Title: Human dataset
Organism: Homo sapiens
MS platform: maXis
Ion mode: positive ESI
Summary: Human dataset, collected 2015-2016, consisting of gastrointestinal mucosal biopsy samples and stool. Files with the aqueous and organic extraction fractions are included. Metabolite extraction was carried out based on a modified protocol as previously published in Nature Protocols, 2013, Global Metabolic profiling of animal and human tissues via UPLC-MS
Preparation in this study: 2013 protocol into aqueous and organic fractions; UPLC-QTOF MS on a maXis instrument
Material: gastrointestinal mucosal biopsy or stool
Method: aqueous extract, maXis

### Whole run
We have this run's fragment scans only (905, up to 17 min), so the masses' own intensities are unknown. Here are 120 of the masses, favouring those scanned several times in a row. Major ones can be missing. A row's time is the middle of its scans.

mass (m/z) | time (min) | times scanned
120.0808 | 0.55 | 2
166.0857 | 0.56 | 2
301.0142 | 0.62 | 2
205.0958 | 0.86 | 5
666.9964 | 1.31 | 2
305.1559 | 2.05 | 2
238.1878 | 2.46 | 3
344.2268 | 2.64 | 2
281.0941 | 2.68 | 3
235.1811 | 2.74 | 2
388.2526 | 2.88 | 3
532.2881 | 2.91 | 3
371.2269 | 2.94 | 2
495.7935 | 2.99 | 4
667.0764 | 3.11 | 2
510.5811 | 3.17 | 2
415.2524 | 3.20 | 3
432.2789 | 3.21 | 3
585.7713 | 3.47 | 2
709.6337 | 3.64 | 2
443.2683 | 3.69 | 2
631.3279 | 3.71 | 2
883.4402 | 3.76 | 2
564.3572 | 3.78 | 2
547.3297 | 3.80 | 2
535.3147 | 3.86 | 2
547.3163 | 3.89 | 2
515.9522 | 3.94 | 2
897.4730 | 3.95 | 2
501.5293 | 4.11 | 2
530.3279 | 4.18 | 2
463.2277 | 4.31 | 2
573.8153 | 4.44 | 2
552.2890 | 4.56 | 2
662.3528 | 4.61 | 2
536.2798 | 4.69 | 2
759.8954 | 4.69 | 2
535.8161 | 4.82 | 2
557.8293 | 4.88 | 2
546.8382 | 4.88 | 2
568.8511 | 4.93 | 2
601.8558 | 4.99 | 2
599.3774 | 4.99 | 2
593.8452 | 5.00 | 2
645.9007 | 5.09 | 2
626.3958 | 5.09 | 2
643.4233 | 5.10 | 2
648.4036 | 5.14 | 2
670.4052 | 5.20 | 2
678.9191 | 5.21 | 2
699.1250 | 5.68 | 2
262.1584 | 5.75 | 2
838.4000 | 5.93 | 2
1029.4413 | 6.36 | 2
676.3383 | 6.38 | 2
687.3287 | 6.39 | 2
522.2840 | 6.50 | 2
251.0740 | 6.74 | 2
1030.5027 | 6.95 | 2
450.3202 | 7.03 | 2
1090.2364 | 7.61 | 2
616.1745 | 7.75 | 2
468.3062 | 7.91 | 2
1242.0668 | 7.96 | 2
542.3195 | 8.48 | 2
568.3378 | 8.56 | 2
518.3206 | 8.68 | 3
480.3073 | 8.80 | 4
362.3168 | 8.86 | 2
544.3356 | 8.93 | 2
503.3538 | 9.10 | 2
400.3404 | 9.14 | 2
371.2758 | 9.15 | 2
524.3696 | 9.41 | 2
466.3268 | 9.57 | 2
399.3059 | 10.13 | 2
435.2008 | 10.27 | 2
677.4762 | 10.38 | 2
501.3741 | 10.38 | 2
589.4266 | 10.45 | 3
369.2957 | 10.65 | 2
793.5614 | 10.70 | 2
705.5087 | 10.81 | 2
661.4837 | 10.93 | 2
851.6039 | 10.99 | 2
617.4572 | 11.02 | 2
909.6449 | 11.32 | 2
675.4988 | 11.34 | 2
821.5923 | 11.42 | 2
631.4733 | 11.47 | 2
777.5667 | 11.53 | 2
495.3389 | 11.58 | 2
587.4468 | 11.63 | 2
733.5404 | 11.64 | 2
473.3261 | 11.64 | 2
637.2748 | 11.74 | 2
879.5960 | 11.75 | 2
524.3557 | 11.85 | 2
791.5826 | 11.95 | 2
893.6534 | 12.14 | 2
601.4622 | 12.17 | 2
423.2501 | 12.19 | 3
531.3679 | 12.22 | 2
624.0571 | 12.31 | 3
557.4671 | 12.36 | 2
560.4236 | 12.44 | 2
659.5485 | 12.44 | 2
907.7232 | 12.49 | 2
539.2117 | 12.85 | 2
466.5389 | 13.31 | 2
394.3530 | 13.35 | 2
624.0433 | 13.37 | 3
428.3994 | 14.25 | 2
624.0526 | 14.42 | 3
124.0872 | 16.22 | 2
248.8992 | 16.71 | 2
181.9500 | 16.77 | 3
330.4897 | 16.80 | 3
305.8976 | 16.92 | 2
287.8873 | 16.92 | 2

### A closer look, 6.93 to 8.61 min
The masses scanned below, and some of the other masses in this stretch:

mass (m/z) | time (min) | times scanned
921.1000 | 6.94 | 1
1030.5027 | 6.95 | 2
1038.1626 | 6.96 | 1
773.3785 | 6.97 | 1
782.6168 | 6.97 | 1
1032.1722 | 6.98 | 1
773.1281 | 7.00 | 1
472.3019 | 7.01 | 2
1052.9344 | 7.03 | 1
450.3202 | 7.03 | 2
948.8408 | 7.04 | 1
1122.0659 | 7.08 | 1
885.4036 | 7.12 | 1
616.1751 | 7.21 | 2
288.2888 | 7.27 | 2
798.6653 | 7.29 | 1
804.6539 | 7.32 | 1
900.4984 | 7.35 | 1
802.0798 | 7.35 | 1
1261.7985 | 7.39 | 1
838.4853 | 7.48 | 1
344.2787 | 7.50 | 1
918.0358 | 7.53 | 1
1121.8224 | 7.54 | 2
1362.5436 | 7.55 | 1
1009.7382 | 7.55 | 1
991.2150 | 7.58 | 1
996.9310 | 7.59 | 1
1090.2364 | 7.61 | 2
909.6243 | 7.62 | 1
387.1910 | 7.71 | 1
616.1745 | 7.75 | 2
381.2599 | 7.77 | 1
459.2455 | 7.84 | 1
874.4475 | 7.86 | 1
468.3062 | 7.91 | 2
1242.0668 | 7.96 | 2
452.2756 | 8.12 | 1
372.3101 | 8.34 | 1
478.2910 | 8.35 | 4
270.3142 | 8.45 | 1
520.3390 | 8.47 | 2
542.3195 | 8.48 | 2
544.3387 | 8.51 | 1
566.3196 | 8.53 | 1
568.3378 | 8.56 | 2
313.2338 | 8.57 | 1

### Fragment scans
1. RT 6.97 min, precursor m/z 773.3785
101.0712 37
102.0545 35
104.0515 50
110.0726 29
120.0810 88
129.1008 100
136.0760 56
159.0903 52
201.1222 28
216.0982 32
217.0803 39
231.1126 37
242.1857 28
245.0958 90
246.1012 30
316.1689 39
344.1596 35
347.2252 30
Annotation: Fragments with one fitting formula: 136.0760 C8H10NO+, 102.0545 C4H8NO2+, 101.0712 C4H9N2O+.

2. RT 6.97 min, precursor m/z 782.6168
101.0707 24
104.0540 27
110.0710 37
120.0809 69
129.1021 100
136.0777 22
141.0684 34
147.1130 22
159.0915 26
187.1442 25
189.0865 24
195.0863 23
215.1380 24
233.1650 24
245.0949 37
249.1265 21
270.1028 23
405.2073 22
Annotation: Fragments with one fitting formula: 101.0707 C4H9N2O+.

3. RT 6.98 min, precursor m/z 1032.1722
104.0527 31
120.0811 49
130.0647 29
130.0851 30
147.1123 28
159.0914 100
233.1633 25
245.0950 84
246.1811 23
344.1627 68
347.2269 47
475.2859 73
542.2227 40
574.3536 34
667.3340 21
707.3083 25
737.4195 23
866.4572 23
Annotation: Fragments with one fitting formula: 130.0647 C9H8N+.

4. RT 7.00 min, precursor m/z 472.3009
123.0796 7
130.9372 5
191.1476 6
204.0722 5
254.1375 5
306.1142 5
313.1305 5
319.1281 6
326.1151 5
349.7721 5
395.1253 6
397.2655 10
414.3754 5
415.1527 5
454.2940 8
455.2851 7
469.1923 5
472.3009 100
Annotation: Composition C26H43NNaO5+; not identified further. This scan alone may not settle the call.

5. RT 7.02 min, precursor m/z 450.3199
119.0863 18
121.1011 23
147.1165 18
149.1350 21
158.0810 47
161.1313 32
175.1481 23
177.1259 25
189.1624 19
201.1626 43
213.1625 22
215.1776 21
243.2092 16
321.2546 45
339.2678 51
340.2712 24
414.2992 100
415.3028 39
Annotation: [M+H]+ of C26H43NO5; best candidate, uncertain: Glycoursodeoxycholic acid, CC(CCC(=O)NCC(=O)O)C1CCC2C3C(O)CC4CC(O)CCC4(C)C3CCC12C. Confidence 0.67.
Candidates for C26H43NO5 [M+H]+, with the chance of each:
  Glycoursodeoxycholic acid, CC(CCC(=O)NCC(=O)O)C1CCC2C3C(O)CC4CC(O)CCC4(C)C3CCC12C, p=0.67
  glycodeoxycholic acid, CC(CCC(=O)NCC(=O)O)C1CCC2C3CCC4CC(O)CCC4(C)C3CC(O)C12C, p=0.03
  not listed, p=0.30
Fragment ions:
  414.2992 C26H40NO3+ loss of 2 H2O
  339.2678 C24H35O+
  321.2546 C24H33+
  243.2092 C18H27+
  215.1776 C16H23+
  213.1625 C16H21+
  201.1626 C15H21+
  189.1624 C14H21+
  177.1259 C12H17O+
  175.1481 C13H19+
  161.1313 C12H17+
  158.0810 C7H12NO3+
  147.1165 C11H15+
  121.1011 C9H13+
  119.0863 C9H11+

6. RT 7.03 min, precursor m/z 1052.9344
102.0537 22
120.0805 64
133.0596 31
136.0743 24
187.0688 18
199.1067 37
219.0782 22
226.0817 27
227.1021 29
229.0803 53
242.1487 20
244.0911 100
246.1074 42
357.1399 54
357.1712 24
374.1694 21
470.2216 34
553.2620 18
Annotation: Fragments with one fitting formula: 102.0537 C4H8NO2+.

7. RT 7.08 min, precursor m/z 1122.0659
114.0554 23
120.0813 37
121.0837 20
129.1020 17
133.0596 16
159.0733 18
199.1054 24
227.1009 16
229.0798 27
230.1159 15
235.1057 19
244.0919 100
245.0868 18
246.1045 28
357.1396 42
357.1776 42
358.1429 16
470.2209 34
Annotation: Fragments with one fitting formula: 114.0554 C5H8NO2+.

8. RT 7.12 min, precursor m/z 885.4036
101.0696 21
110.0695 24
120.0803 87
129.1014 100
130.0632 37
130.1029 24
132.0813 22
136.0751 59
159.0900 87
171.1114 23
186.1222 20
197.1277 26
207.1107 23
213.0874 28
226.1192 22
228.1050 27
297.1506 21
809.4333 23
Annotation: Fragments with one fitting formula: 132.0813 C9H10N+, 101.0696 C4H9N2O+.

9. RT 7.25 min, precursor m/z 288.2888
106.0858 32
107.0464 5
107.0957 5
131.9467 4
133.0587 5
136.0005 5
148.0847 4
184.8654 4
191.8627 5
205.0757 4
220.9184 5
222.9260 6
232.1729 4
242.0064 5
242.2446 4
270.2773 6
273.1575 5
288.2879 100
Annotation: Composition C17H38NO2+; not identified further.

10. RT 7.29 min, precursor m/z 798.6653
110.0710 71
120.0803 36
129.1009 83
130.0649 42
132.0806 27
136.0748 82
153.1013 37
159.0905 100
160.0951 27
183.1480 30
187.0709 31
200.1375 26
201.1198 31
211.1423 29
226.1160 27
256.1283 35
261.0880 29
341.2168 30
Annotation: Fragments with one fitting formula: 132.0806 C9H10N+, 130.0649 C9H8N+.

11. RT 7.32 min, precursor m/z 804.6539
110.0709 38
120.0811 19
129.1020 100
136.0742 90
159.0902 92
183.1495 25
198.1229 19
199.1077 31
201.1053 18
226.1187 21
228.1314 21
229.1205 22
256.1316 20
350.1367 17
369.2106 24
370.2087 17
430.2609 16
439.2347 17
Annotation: Not annotated.

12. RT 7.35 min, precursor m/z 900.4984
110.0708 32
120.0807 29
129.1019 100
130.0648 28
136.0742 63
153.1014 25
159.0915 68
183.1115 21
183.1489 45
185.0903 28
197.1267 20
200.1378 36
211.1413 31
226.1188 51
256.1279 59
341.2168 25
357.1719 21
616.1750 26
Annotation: Fragments with one fitting formula: 130.0648 C9H8N+.

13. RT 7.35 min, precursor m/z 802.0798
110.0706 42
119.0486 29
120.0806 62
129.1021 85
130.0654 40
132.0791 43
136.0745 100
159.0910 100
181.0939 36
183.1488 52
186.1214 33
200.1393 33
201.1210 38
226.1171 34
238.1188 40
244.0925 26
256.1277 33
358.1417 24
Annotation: Fragments with one fitting formula: 130.0654 C9H8N+.

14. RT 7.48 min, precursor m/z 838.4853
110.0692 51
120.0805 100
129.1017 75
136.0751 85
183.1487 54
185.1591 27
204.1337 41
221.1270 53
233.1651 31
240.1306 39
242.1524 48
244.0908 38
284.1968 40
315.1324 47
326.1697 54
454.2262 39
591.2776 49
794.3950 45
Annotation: Unassigned.

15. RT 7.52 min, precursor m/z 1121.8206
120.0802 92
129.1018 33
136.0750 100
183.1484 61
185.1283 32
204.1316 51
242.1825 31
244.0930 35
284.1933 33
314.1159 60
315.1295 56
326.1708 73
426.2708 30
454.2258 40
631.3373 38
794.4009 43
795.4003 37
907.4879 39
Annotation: Not annotated.

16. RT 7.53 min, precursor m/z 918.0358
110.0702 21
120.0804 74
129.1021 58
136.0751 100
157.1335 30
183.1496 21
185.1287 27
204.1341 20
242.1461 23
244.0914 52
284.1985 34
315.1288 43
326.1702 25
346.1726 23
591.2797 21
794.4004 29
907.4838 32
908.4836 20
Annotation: No confident match or formula.

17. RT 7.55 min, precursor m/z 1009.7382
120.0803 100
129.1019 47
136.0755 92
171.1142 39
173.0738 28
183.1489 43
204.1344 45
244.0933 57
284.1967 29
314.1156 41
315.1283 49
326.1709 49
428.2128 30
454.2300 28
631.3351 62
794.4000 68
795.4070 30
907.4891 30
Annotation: Unknown.

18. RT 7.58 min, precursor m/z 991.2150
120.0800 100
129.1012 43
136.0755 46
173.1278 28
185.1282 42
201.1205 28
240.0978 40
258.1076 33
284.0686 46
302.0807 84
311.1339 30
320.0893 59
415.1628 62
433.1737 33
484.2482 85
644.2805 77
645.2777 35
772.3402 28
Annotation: No annotation.

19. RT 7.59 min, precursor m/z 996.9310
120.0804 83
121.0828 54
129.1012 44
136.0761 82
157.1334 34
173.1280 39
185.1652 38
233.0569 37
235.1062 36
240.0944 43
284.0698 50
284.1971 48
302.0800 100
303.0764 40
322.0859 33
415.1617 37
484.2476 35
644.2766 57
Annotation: Fragments with one fitting formula: 136.0761 C8H10NO+.

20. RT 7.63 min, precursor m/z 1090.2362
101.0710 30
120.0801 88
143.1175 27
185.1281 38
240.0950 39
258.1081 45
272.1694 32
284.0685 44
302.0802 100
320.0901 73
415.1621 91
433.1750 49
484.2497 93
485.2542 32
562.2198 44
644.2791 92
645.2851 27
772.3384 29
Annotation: Fragments with one fitting formula: 101.0710 C4H9N2O+.

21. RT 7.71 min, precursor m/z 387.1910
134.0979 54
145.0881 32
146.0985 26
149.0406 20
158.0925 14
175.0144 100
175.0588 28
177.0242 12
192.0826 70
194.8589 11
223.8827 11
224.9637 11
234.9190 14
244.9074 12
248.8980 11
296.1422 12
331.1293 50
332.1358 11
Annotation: Ion formula probably C21H27N2O5+. This scan alone may not settle the call.

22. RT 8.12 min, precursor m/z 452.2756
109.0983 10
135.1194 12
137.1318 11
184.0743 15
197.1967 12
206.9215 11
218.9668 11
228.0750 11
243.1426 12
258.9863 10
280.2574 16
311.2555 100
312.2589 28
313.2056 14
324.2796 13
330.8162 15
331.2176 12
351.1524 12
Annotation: Ion formula probably C21H43NO7P+.

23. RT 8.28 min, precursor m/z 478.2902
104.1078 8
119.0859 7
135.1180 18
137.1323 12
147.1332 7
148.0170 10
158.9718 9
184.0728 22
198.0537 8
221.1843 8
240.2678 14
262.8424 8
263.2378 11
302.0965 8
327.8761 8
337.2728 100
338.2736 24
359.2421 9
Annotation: Ion formula probably C23H45NO7P+. Confidence 0.89.
Fragment ions:
  337.2728 C21H37O3+ loss of C2H8NO4P
  263.2378 C18H31O+
  240.2678 C16H34N+
  198.0537 C12H8NO2+
  184.0728 C5H15NO4P+
  137.1323 C10H17+
  119.0859 C9H11+
  104.1078 C5H14NO+

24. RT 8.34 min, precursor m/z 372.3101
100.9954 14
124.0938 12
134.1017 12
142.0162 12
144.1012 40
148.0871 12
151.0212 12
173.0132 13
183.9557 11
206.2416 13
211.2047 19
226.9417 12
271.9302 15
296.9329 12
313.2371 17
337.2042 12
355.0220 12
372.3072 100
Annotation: Ion formula probably C21H42NO4+. Much of the strong signal is not assigned to this ion.

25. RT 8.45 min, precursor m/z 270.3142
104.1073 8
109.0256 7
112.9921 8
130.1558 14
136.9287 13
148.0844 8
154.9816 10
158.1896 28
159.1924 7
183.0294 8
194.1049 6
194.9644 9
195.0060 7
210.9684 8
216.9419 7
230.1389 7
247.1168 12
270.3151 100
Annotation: Ion formula probably C18H40N+. May be an in-source fragment.

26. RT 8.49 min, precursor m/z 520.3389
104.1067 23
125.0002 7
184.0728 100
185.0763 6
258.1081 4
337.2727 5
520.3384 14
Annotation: Lipid: LPC 18:2 (C26H50NO7P, [M+H]+). The chain is known only by its carbons and double bonds.
Fragment ions:
  520.3384 precursor
  337.2727 C21H37O3+ loss of C5H14NO4P
  258.1081 C8H21NO6P+
  184.0728 C5H15NO4P+
  125.0002 C2H6O4P+
  104.1067 C5H14NO+

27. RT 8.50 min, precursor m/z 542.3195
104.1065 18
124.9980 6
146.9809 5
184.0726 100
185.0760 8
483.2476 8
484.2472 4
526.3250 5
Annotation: Elutes with scan 26, and together they fit one molecule, C26H50NO7P, as [M+H]+ there and [M+Na]+ here. The ion is then C26H50NNaO7P+.
Fragment ions:
  483.2476 C23H41NaO7P+ loss of C3H9N
  146.9809 C2H5NaO4P+
  104.1065 C5H14NO+

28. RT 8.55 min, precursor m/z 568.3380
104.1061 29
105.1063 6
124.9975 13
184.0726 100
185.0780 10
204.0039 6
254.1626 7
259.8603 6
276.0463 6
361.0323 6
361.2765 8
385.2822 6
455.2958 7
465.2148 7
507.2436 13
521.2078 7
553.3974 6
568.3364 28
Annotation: A weak lead: LPC 22:6, C30H50NO7P, [M+H]+. Confidence 0.59.
Fragment ions:
  568.3364 precursor
  385.2822 C22H42O3P+ loss of C8H9NO4
  204.0039 C6H7NO5P+
  184.0726 C5H15NO4P+
  104.1061 C5H14NO+

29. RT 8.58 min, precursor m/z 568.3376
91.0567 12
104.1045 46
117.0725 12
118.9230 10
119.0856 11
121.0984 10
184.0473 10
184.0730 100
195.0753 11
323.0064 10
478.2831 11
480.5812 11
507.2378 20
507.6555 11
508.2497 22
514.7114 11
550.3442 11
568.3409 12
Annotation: A weak lead: LPC 22:6, C30H50NO7P, [M+H]+. Much of the strong signal is not assigned to this ion.

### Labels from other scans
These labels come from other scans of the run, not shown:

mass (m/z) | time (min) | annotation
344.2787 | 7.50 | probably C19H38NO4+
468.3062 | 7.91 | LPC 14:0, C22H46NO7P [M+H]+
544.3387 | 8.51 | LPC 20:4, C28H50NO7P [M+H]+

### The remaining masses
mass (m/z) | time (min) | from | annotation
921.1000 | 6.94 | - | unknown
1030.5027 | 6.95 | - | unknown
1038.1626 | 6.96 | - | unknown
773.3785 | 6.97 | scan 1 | unknown
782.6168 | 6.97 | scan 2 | unknown
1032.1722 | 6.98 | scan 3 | unknown
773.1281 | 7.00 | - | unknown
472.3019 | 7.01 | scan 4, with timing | probably [M+Na]+ of the molecule that gives 450.3202 (tentatively Glycoursodeoxycholic acid)
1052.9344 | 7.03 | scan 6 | unknown
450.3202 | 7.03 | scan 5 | tentatively Glycoursodeoxycholic acid, C26H43NO5 [M+H]+
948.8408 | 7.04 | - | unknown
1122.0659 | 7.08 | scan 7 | unknown
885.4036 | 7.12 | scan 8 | unknown
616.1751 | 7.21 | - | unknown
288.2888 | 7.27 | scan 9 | probably C17H38NO2+
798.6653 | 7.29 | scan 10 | unknown
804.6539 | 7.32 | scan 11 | unknown
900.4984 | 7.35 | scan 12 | unknown
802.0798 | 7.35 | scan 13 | unknown
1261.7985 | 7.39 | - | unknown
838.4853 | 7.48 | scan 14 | unknown
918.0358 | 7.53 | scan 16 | unknown
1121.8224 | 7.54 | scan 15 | unknown
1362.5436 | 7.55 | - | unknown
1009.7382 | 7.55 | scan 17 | unknown
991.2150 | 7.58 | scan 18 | unknown
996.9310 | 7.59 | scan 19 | unknown
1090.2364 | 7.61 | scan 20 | unknown
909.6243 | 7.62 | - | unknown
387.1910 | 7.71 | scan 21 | tentatively C21H27N2O5+
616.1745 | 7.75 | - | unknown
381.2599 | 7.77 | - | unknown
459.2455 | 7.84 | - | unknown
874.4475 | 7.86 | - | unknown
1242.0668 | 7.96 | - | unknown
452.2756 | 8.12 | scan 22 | tentatively C21H43NO7P+
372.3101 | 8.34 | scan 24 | tentatively C21H42NO4+ (the spectrum may be mixed)
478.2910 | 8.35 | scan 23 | tentatively C23H45NO7P+
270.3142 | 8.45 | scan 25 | tentatively C18H40N+
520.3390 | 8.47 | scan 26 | LPC 18:2, C26H50NO7P [M+H]+
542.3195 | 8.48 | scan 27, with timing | probably [M+Na]+ of the molecule that gives 520.3390 (LPC 18:2)
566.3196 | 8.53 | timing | probably [M+Na]+ of the molecule that gives 544.3387 (LPC 20:4)
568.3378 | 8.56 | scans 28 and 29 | tentatively LPC 22:6, C30H50NO7P [M+H]+
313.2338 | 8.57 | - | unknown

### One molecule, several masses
- At 7.03 min, 2 masses probably come from one molecule, tentatively Glycoursodeoxycholic acid (C26H43NO5): 450.3202 [M+H]+ and 472.3019 [M+Na]+.
- At 8.47 min, 2 masses probably come from one molecule, LPC 18:2 (C26H50NO7P): 520.3390 [M+H]+ and 542.3195 [M+Na]+.
- At 8.51 min, 2 masses probably come from one molecule, LPC 20:4 (C28H50NO7P): 544.3387 [M+H]+ and 566.3196 [M+Na]+.